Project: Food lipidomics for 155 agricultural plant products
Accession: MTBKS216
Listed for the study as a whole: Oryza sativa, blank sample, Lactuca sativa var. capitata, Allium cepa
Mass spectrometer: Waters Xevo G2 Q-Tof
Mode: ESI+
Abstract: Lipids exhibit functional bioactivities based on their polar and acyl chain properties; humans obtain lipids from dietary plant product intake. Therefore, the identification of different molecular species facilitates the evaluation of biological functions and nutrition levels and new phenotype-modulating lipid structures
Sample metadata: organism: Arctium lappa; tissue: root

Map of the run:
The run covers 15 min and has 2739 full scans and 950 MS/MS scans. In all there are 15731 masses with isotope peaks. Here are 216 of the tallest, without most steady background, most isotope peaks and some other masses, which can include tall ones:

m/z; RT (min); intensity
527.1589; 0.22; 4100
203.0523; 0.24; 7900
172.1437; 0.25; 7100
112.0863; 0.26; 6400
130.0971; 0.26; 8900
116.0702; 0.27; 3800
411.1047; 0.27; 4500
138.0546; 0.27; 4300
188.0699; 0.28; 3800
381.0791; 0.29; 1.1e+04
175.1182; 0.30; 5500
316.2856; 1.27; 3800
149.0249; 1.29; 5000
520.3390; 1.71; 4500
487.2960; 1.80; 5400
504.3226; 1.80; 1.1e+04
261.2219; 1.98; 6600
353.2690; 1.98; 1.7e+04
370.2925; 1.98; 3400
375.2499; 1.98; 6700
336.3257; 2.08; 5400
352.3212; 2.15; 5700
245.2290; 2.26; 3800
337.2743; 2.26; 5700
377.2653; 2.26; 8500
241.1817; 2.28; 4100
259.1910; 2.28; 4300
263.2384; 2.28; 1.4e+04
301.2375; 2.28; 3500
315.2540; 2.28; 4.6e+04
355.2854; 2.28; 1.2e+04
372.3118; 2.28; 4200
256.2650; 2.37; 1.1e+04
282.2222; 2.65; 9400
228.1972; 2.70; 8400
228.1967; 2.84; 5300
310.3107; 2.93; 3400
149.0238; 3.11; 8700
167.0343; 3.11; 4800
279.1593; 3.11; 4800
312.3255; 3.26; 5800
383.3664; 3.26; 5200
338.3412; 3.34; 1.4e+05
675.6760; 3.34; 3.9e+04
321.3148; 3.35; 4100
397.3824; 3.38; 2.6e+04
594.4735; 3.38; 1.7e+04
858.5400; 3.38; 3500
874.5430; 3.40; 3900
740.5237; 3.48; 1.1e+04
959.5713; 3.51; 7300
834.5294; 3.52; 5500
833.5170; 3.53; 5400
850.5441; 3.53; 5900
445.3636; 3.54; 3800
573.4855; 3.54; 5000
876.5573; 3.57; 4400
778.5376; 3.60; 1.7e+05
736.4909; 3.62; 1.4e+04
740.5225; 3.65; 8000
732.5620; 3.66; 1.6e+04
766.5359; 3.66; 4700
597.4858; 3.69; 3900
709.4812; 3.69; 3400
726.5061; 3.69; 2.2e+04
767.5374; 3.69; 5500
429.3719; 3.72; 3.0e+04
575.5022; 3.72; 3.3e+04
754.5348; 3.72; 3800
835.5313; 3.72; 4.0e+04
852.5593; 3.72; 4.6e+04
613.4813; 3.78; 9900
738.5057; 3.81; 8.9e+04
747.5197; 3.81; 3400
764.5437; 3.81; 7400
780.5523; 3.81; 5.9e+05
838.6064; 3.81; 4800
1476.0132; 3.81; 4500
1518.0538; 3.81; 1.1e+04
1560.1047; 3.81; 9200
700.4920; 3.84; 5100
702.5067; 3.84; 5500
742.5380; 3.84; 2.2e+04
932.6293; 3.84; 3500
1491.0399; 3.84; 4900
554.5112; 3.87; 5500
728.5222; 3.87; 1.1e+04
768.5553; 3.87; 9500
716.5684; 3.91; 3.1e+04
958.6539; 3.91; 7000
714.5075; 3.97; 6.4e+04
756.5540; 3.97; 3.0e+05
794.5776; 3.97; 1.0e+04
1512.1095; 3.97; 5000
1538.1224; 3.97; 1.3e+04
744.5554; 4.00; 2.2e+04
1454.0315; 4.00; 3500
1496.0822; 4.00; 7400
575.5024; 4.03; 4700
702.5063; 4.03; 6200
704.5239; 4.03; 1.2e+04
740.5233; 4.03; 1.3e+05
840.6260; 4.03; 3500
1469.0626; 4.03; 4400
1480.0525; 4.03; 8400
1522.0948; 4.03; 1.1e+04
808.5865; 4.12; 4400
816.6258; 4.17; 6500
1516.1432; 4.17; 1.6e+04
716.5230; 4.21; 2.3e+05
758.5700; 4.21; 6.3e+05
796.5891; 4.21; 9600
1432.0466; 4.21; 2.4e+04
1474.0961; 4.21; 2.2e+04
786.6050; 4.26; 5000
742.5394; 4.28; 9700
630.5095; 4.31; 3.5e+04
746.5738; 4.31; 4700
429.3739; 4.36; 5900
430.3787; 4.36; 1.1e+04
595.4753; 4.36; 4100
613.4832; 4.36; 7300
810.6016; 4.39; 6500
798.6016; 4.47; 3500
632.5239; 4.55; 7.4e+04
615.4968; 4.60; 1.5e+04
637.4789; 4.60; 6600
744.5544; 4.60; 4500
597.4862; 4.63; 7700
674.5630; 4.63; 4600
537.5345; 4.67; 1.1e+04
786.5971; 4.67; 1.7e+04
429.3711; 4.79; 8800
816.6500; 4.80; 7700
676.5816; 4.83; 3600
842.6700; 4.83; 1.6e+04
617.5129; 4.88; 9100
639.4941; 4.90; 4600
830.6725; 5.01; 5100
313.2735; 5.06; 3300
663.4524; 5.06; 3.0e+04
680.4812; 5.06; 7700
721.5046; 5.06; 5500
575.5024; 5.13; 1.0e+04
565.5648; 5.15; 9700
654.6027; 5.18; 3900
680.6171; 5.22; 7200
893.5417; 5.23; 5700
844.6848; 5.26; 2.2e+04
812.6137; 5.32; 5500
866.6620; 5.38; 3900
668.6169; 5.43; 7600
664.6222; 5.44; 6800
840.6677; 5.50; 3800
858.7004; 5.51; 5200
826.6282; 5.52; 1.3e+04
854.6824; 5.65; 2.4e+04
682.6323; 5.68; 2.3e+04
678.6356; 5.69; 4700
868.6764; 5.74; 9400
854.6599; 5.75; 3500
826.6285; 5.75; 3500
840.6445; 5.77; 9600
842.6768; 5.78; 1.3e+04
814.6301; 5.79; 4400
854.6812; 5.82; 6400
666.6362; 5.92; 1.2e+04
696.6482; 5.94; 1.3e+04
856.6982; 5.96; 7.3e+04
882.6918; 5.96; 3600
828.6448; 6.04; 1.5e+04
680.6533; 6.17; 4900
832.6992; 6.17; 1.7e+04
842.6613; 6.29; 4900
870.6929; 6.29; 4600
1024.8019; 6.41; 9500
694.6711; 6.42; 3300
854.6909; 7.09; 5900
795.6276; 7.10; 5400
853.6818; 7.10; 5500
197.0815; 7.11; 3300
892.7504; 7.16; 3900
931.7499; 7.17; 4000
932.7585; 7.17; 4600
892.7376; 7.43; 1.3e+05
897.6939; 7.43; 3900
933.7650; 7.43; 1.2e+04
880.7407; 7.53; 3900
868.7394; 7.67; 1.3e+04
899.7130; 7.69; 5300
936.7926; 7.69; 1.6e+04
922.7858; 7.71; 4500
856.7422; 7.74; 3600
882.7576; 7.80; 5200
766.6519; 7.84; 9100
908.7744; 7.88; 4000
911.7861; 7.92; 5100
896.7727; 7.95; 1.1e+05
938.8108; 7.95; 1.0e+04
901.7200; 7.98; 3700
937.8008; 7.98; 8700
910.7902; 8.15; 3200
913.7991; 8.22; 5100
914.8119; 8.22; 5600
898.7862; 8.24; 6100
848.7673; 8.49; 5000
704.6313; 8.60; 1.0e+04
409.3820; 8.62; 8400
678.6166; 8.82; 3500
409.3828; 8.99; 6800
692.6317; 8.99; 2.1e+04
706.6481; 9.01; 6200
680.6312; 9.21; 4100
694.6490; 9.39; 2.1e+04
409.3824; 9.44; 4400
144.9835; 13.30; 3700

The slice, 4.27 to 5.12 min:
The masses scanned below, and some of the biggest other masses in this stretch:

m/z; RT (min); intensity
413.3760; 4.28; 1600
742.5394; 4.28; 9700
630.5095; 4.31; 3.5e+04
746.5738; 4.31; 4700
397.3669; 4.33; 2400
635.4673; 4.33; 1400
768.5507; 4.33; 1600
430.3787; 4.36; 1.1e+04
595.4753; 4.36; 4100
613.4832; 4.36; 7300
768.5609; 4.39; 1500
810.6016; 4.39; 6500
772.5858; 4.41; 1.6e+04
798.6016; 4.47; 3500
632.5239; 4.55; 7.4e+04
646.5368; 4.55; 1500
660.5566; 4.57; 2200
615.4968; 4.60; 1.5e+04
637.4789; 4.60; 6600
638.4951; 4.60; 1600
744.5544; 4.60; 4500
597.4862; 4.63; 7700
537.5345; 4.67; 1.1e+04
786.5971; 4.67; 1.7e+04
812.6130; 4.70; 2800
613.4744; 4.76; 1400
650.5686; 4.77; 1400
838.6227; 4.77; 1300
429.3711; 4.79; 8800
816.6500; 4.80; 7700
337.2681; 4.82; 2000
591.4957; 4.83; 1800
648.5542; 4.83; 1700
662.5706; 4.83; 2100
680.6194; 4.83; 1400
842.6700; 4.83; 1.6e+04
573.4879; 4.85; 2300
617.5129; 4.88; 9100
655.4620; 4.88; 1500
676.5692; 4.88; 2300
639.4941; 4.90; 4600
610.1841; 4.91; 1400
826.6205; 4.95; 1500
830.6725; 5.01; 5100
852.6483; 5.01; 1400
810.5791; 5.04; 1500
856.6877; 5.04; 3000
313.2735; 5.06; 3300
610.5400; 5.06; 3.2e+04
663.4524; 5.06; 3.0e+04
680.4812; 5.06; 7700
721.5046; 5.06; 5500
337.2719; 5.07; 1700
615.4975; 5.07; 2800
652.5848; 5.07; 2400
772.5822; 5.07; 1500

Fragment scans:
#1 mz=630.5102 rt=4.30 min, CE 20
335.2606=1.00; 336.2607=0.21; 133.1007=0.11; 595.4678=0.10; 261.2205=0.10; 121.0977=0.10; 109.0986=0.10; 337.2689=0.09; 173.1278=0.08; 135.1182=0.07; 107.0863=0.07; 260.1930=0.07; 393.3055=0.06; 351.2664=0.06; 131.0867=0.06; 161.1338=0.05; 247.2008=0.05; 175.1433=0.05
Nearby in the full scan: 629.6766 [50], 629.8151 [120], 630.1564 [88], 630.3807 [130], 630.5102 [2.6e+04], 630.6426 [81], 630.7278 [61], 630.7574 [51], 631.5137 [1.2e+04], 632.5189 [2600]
The ion is C39H68NO5+. Likely class: Glycerolipids.
Annotated peaks:
- 107.0863 C8H11+
- 131.0867 C10H11+
- 133.1007 C10H13+
- 135.1182 C10H15+
- 161.1338 C12H17+
- 261.2205 C18H29O+
- 595.4678 C39H63O4+

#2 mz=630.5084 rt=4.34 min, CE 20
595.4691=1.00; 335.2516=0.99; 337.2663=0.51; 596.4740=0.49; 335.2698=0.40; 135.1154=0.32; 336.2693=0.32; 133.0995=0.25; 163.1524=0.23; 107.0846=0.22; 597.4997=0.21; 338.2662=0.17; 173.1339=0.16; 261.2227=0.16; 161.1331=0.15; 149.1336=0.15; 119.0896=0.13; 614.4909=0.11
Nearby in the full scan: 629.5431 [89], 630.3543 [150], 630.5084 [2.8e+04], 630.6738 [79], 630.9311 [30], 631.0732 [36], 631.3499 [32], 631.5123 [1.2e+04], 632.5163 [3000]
The ion is C39H68NO5+. Likely class: Glycerolipids.
Annotated peaks:
- 107.0846 C8H11+
- 133.0995 C10H13+
- 135.1154 C10H15+
- 149.1336 C11H17+
- 161.1331 C12H17+
- 173.1339 C13H17+
- 261.2227 C18H29O+
- 335.2698 C25H35+
- 336.2693 C24H34N+
- 338.2662 C20H36NO3+
- 595.4691 C39H63O4+

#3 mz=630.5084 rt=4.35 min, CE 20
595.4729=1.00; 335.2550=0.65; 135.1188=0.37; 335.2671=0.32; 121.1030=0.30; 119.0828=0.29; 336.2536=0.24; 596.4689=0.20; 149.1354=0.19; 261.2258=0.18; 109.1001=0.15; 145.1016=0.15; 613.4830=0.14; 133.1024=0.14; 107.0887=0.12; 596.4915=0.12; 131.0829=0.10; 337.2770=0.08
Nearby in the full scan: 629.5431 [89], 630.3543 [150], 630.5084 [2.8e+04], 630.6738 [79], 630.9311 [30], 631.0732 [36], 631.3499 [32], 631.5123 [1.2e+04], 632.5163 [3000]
The ion is C39H68NO5+. Likely class: Glycerolipids.
Annotated peaks:
- 109.1001 C8H13+
- 121.1030 C9H13+
- 133.1024 C10H13+
- 145.1016 C11H13+
- 335.2550 C21H35O3+
- 336.2536 C20H34NO3+
- 595.4729 C39H63O4+
- 596.4689 C38H62NO4+
- 613.4830 C39H65O5+

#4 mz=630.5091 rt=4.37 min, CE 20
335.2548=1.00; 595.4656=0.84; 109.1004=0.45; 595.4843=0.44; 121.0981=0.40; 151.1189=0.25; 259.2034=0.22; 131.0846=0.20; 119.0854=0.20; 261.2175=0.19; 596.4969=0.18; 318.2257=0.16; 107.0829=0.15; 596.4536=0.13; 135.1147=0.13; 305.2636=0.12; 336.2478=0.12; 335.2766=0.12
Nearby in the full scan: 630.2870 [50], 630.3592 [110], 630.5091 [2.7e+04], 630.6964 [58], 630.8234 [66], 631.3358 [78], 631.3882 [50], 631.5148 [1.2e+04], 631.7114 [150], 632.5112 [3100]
Fragments are those of a diacylglycerol. Mass fits DG 18:3_18:3, C39H64O5, as [M+NH4]+.
Annotated peaks:
- 109.1004 C8H13+
- 119.0854 C9H11+
- 131.0846 C10H11+
- 259.2034 C18H27O+
- 318.2257 C16H32NO5+
- 335.2548 C21H35O3+
- 595.4656 C39H63O4+

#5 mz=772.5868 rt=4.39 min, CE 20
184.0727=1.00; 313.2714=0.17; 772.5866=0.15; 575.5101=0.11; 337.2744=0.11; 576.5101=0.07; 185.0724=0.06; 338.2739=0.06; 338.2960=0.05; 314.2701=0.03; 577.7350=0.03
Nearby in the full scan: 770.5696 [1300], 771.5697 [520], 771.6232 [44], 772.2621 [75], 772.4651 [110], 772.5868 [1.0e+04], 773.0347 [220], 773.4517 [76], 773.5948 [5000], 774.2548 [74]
The ion is C43H83NO8P+. Likely class: Glycerophospholipids.
Annotated peaks:
- 184.0727 C5H15NO4P+
- 313.2714 C19H37O3+
- 337.2744 C21H37O3+
- 772.5866 C43H83NO8P+ precursor

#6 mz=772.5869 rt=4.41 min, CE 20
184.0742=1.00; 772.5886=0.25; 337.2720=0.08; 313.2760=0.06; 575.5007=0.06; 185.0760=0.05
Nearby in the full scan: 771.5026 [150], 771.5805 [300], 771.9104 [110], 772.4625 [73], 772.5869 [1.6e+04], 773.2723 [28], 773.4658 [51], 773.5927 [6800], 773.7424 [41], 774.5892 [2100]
The ion is C43H83NO8P+. Likely class: Glycerophospholipids.
Annotated peaks:
- 337.2720 C21H37O3+
- 772.5886 C43H83NO8P+ precursor

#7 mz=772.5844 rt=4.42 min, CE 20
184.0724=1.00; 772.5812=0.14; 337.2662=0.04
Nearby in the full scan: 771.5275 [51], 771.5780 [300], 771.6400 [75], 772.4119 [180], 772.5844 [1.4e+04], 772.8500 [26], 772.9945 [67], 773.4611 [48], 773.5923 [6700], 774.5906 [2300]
The ion is C43H83NO8P+. Likely class: Glycerophospholipids.
Annotated peaks:
- 184.0724 C5H15NO4P+
- 772.5812 C43H83NO8P+ precursor

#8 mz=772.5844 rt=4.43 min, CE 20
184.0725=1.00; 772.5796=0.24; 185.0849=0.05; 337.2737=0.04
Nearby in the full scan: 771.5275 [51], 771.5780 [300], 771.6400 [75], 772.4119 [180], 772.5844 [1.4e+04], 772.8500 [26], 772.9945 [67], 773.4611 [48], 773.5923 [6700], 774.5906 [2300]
The ion is C43H83NO8P+. Likely class: Glycerophospholipids.
Annotated peaks:
- 184.0725 C5H15NO4P+
- 772.5796 C43H83NO8P+ precursor

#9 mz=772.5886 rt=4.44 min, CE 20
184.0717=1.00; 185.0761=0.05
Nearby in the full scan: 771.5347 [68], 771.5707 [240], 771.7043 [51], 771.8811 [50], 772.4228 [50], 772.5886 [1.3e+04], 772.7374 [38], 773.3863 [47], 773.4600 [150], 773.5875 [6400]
The ion is C43H83NO8P+. Likely class: Glycerophospholipids.
Annotated peaks:
- 184.0717 C5H15NO4P+

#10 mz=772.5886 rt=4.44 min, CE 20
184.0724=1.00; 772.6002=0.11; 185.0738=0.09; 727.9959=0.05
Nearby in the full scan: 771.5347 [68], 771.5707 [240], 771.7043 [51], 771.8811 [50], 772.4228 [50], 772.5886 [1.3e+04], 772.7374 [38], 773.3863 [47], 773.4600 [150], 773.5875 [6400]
The ion is C43H83NO8P+. Likely class: Glycerophospholipids.
Annotated peaks:
- 184.0724 C5H15NO4P+

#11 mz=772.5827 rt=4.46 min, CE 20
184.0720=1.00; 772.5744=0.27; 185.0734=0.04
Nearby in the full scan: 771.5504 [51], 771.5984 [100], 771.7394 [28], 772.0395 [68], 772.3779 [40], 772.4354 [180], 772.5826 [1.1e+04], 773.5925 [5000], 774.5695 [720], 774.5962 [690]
The ion is C43H83NO8P+. Likely class: Glycerophospholipids.
Annotated peaks:
- 184.0720 C5H15NO4P+

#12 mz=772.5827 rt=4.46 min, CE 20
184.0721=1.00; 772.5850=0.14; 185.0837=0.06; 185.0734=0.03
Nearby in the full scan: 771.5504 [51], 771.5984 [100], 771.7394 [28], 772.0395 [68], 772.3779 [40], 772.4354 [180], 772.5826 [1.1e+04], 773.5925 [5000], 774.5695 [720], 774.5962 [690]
The ion is C43H83NO8P+. Likely class: Glycerophospholipids.
Annotated peaks:
- 184.0721 C5H15NO4P+
- 772.5850 C43H83NO8P+ precursor

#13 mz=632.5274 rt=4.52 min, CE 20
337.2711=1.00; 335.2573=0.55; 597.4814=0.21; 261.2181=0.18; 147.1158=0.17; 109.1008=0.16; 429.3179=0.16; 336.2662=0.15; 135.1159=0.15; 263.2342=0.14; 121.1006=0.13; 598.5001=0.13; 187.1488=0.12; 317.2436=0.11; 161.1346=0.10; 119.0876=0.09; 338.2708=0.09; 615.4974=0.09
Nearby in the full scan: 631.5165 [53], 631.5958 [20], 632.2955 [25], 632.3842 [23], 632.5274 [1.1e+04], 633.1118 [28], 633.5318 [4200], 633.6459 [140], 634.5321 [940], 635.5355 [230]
Fragments are those of a diacylglycerol. Mass fits DG 18:2_18:3, C39H66O5, as [M+NH4]+. Chain lengths come from the fragments; sn-positions and double-bond positions are open.
Annotated peaks:
- 109.1008 C8H13+
- 121.1006 C9H13+
- 135.1159 C10H15+
- 147.1158 C11H15+
- 187.1488 C14H19+
- 263.2342 C18H31O+
- 335.2573 C21H35O3+
- 337.2711 C21H37O3+
- 338.2708 C20H36NO3+
- 597.4814 C39H65O4+
- 615.4974 C39H67O5+

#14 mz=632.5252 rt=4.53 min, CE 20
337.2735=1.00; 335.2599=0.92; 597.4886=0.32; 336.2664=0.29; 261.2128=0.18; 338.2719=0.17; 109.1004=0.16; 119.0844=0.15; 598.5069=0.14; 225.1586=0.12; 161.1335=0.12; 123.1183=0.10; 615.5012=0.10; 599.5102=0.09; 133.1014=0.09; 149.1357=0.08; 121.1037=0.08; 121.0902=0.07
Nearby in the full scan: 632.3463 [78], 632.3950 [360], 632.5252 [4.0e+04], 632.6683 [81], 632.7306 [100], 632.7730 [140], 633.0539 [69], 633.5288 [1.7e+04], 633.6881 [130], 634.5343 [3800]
The ion is C39H70NO5+. Likely class: Glycerolipids.
Annotated peaks:
- 109.1004 C8H13+
- 119.0844 C9H11+
- 123.1183 C9H15+
- 133.1014 C10H13+
- 161.1335 C12H17+
- 335.2599 C21H35O3+
- 336.2664 C24H34N+
- 337.2735 C21H37O3+
- 338.2719 C20H36NO3+
- 597.4886 C39H65O4+
- 615.5012 C39H67O5+

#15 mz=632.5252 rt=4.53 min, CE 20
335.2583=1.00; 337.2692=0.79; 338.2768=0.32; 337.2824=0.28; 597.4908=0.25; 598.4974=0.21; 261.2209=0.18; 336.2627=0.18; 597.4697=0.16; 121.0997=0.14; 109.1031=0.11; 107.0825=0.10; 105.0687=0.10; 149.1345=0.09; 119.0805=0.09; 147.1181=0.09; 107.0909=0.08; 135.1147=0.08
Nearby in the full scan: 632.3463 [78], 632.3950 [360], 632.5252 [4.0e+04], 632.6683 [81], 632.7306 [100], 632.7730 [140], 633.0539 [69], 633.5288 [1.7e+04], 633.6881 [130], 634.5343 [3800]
Fragments are those of a diacylglycerol. Mass fits DG 18:2_18:3, C39H66O5, as [M+NH4]+.
Annotated peaks:
- 105.0687 C8H9+
- 121.0997 C9H13+
- 147.1181 C11H15+
- 261.2209 C18H29O+
- 335.2583 C21H35O3+
- 597.4908 C39H65O4+

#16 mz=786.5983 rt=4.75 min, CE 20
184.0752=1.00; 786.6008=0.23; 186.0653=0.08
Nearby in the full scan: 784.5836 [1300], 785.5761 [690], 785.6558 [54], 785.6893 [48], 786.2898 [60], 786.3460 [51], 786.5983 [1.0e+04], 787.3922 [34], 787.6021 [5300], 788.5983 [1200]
Lipid: PC 36:2 (C44H84NO8P, [M+H]+).

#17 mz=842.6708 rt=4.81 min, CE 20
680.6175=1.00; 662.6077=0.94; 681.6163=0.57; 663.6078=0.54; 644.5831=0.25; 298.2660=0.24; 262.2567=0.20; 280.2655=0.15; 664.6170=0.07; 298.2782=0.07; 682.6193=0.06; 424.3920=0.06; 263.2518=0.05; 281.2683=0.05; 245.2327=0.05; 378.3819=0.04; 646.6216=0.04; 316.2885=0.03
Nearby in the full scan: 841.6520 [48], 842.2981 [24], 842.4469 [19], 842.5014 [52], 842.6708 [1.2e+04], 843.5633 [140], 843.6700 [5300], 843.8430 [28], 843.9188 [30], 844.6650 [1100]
The ion is C48H92NO10+. Likely class: Sphingolipids.
Annotated peaks:
- 280.2655 C18H34NO+
- 424.3920 C30H50N+
- 644.5831 C38H78NO6+
- 662.6077 C42H80NO4+
- 663.6078 C46H79O2+
- 680.6175 C42H82NO5+
- 681.6163 C46H81O3+

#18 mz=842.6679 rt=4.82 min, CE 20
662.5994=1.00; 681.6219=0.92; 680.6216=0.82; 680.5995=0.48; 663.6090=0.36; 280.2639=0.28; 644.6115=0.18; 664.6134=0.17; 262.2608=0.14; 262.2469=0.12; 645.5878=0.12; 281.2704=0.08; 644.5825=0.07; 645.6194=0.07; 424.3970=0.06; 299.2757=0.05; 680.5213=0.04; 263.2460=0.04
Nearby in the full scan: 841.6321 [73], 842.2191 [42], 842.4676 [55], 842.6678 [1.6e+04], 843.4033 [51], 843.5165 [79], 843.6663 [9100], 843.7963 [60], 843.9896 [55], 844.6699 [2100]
The ion is C48H92NO10+.
Annotated peaks:
- 280.2639 C18H34NO+
- 299.2757 C22H35+
- 424.3970 C30H50N+
- 644.5825 C38H78NO6+
- 645.5878 C42H77O4+
- 645.6194 C43H81O3+
- 663.6090 C46H79O2+
- 680.5995 C45H78NO3+
- 680.6216 C42H82NO5+
- 681.6219 C46H81O3+

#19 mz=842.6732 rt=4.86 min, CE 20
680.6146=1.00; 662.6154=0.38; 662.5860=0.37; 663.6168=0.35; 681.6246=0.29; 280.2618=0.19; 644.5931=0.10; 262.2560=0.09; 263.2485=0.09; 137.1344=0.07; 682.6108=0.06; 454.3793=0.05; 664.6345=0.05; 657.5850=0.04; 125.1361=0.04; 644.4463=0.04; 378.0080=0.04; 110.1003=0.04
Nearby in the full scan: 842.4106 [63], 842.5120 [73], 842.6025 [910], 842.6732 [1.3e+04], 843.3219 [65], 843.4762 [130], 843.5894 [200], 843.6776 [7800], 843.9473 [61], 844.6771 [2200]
Ion C48H92NO10+, likely [M+H]+ of C48H91NO10; structure open. Likely class: Sphingolipids.
Annotated peaks:
- 280.2618 C18H34NO+
- 644.5931 C42H78NO3+
- 662.6154 C42H80NO4+
- 664.6345 C46H82NO+
- 680.6146 C42H82NO5+
- 682.6108 C45H80NO3+

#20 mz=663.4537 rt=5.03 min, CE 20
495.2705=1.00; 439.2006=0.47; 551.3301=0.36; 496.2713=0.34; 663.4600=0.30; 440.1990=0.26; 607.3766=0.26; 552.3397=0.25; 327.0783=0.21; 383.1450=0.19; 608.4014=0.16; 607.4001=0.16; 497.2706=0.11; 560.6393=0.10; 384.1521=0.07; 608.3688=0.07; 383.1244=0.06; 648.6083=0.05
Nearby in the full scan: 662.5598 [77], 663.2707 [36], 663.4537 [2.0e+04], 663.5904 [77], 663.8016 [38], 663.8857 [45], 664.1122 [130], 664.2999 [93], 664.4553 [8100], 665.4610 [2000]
Formula C42H63O4P, ion [M+H]+. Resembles Tris(2,4-di-tert-butylphenyl)phosphate (CC(C)(C)c1ccc(OP(=O)(Oc2ccc(C(C)(C)C)cc2C(C)(C)C)Oc2ccc(C(C)(C)C)cc2C(C)(C)C)c(C(C)(C)C)c1) but not peak for peak; possibly an isomer. Compound class: Organic phosphoric acids and derivatives.
Annotated peaks:
- 383.1450 C22H24O4P+
- 439.2006 C26H32O4P+
- 495.2705 C30H40O4P+
- 551.3301 C34H48O4P+
- 663.4600 C42H64O4P+ precursor

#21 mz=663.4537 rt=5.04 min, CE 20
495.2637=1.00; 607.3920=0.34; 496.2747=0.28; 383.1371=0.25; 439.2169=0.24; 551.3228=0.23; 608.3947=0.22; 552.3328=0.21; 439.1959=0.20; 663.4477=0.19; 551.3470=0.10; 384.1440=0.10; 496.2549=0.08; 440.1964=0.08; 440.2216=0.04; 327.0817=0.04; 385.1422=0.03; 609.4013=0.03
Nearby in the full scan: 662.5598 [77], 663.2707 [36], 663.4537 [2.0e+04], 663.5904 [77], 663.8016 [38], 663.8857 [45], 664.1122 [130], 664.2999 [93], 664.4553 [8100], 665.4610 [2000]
[M+H]+ of C42H63O4P. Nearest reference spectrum Tris(2,4-di-tert-butylphenyl)phosphate, CC(C)(C)c1ccc(OP(=O)(Oc2ccc(C(C)(C)C)cc2C(C)(C)C)Oc2ccc(C(C)(C)C)cc2C(C)(C)C)c(C(C)(C)C)c1; the fit is partial, so an isomer is as likely. Belongs to Organic phosphoric acids and derivatives.
Annotated peaks:
- 383.1371 C22H24O4P+
- 495.2637 C30H40O4P+
- 607.3920 C38H56O4P+
- 609.4013 C38H58O4P+
- 663.4477 C42H64O4P+ precursor

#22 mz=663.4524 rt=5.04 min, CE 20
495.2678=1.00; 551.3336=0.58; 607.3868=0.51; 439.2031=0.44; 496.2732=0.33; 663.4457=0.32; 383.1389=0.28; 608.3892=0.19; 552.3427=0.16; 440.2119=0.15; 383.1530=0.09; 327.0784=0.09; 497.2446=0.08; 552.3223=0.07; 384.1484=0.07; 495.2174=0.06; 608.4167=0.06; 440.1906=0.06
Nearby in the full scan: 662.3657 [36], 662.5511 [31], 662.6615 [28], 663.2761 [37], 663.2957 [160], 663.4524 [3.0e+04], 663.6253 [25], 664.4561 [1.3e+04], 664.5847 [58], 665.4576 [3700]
Tris(2,4-di-tert-butylphenyl)phosphate, C42H63O4P, [M+H]+, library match (level 2). SMILES c1(C(C)(C)C)cc(C(C)(C)C)ccc1OP(=O)(Oc1ccc(C(C)(C)C)cc1C(C)(C)C)Oc1ccc(C(C)(C)C)cc1C(C)(C)C. Class: Organic acids and derivatives > Organic phosphoric acids and derivatives.
Annotated peaks:
- 383.1389 C22H24O4P+
- 439.2031 C26H32O4P+
- 495.2678 C30H40O4P+
- 551.3336 C34H48O4P+
- 607.3868 C38H56O4P+

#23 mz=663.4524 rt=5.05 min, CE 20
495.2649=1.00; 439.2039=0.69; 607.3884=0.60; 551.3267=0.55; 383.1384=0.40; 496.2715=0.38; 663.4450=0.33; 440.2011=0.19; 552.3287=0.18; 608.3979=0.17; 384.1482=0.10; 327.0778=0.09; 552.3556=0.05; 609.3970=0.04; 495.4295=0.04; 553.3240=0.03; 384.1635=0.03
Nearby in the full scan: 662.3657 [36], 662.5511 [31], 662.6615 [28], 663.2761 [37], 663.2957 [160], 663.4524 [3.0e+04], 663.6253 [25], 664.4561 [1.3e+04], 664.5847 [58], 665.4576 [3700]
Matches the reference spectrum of Tris(2,4-di-tert-butylphenyl)phosphate. Formula C42H63O4P, ion [M+H]+, structure CC(C)(C)c1cc(C(C)(C)C)ccc1OP(=O)(Oc1ccc(C(C)(C)C)cc1C(C)(C)C)Oc1ccc(C(C)(C)C)cc1C(C)(C)C. Compound class: Organic acids and derivatives > Organic phosphoric acids and derivatives.
Annotated peaks:
- 383.1384 C22H24O4P+
- 439.2039 C26H32O4P+
- 495.2649 C30H40O4P+
- 551.3267 C34H48O4P+
- 607.3884 C38H56O4P+

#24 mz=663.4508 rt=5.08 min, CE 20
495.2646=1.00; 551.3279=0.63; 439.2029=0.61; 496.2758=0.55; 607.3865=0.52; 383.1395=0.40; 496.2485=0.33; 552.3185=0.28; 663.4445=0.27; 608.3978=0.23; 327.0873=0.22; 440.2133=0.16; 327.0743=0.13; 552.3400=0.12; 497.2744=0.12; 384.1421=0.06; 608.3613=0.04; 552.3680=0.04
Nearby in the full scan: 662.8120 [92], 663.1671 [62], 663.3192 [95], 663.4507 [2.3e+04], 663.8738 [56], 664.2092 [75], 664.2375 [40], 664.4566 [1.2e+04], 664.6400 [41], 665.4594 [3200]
Neutral formula C42H63O4P ([M+H]+); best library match Tris(2,4-di-tert-butylphenyl)phosphate, SMILES CC(C)(C)c1ccc(OP(=O)(Oc2ccc(C(C)(C)C)cc2C(C)(C)C)Oc2ccc(C(C)(C)C)cc2C(C)(C)C)c(C(C)(C)C)c1. Compound class: Organic phosphoric acids and derivatives.
Annotated peaks:
- 383.1395 C22H24O4P+
- 439.2029 C26H32O4P+
- 495.2646 C30H40O4P+
- 551.3279 C34H48O4P+
- 607.3865 C38H56O4P+

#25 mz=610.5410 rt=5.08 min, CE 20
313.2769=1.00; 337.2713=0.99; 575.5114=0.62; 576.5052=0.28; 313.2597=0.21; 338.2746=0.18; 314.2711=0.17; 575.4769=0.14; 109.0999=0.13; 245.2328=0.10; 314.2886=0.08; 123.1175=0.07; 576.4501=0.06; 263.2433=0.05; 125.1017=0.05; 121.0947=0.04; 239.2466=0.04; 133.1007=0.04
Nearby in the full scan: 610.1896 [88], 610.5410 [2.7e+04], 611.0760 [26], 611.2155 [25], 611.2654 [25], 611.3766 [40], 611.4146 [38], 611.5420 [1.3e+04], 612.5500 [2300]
The ion is C37H72NO5+. Likely class: Glycerolipids.
Annotated peaks:
- 109.0999 C8H13+
- 123.1175 C9H15+
- 314.2711 C18H36NO3+
- 337.2713 C21H37O3+
- 576.5052 C36H66NO4+

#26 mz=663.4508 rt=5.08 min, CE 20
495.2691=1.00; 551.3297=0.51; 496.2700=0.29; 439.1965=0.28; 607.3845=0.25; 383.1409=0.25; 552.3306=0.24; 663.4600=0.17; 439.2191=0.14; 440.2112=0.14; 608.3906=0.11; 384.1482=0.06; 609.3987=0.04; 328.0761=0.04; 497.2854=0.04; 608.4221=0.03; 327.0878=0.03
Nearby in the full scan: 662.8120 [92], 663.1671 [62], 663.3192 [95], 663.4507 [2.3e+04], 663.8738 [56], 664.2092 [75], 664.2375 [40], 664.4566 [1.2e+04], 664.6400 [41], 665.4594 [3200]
C42H63O4P, [M+H]+: Tris(2,4-di-tert-butylphenyl)phosphate or an isomer (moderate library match). CC(C)(C)c1ccc(OP(=O)(Oc2ccc(C(C)(C)C)cc2C(C)(C)C)Oc2ccc(C(C)(C)C)cc2C(C)(C)C)c(C(C)(C)C)c1. Compound class: Organic acids and derivatives / Organic phosphoric acids and derivatives.
Annotated peaks:
- 383.1409 C22H24O4P+
- 495.2691 C30H40O4P+
- 551.3297 C34H48O4P+
- 663.4600 C42H64O4P+ precursor

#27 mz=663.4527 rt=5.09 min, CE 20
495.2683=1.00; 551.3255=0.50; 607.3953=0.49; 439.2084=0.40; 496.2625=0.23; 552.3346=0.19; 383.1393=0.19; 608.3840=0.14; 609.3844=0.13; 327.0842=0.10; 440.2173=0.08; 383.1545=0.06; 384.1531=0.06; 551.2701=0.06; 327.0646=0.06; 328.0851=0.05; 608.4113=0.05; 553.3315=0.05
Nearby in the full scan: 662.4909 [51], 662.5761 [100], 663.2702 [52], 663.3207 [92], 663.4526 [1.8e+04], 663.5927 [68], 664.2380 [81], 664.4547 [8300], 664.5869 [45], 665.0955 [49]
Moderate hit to Tris(2,4-di-tert-butylphenyl)phosphate, CC(C)(C)c1ccc(OP(=O)(Oc2ccc(C(C)(C)C)cc2C(C)(C)C)Oc2ccc(C(C)(C)C)cc2C(C)(C)C)c(C(C)(C)C)c1; C42H63O4P as [M+H]+. The formula is firmer than the structure. Compound class: Organic acids and derivatives > Organic phosphoric acids and derivatives.
Annotated peaks:
- 383.1393 C22H24O4P+
- 495.2683 C30H40O4P+
- 551.3255 C34H48O4P+
- 607.3953 C38H56O4P+

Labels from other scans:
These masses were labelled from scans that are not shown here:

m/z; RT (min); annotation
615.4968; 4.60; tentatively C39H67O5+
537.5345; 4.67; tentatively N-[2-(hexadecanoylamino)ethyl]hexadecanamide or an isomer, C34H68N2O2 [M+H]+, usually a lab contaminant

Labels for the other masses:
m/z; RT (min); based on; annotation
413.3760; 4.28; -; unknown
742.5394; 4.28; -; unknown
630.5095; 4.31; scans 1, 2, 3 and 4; DG 18:3_18:3, C39H64O5 [M+NH4]+
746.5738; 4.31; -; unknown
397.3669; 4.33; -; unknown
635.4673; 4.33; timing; probably [M+Na]+ of the molecule that gives 630.5095 (DG 18:3_18:3)
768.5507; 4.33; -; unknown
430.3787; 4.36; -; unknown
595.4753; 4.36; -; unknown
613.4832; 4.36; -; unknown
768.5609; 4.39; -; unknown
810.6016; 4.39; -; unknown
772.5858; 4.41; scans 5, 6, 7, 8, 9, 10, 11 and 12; C43H83NO8P+
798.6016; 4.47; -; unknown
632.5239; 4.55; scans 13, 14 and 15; DG 18:2_18:3, C39H66O5 [M+NH4]+
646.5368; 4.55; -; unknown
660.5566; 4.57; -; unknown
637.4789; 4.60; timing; probably [M+Na]+ of the molecule that gives 615.4968 (tentatively C39H66O5)
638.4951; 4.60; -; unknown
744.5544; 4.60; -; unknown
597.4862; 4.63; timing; probably [M+H-H2O]+ of the molecule that gives 615.4968 (tentatively C39H66O5)
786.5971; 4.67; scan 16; PC 36:2, C44H84NO8P [M+H]+
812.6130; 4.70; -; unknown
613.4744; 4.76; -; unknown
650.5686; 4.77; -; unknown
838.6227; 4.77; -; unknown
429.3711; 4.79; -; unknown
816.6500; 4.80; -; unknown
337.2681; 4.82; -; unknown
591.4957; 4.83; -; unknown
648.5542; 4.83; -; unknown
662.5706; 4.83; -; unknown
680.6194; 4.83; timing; probably an in-source fragment of the molecule that gives 842.6700 (C48H91NO10)
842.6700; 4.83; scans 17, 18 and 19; probably C48H91NO10 [M+H]+
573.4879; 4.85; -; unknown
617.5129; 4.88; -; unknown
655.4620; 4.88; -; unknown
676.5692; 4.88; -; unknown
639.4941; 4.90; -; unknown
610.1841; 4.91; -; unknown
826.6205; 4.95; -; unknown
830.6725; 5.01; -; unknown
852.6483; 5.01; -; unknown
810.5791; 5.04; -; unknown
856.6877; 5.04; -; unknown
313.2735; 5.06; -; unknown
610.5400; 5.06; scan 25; C37H72NO5+
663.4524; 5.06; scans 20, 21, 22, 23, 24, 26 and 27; putatively Tris(2,4-di-tert-butylphenyl)phosphate, C42H63O4P [M+H]+, usually a lab contaminant
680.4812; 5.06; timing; probably [M+NH4]+ of the molecule that gives 663.4524 (putatively Tris(2,4-di-tert-butylphenyl)phosphate), usually a lab contaminant
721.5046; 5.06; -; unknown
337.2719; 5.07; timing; probably an in-source fragment of the molecule that gives 610.5400 (C37H72NO5+)
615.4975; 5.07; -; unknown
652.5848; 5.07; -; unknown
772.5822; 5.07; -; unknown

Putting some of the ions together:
- At 4.31 min, 2 masses probably come from one molecule, DG 18:3_18:3 (C39H64O5): 630.5095 [M+NH4]+ and 635.4673 [M+Na]+.
- At 4.60 min, 3 masses probably come from one molecule, C39H66O5: 615.4968 [M+H]+, 637.4789 [M+Na]+ and 597.4862 [M+H-H2O]+.
- At 4.83 min, 2 masses probably come from one molecule, C48H91NO10: 842.6700 [M+H]+ and 680.6194 fragment.
- At 5.06 min, 2 masses probably come from one molecule, putatively Tris(2,4-di-tert-butylphenyl)phosphate (C42H63O4P), usually a lab contaminant: 663.4524 [M+H]+ and 680.4812 [M+NH4]+.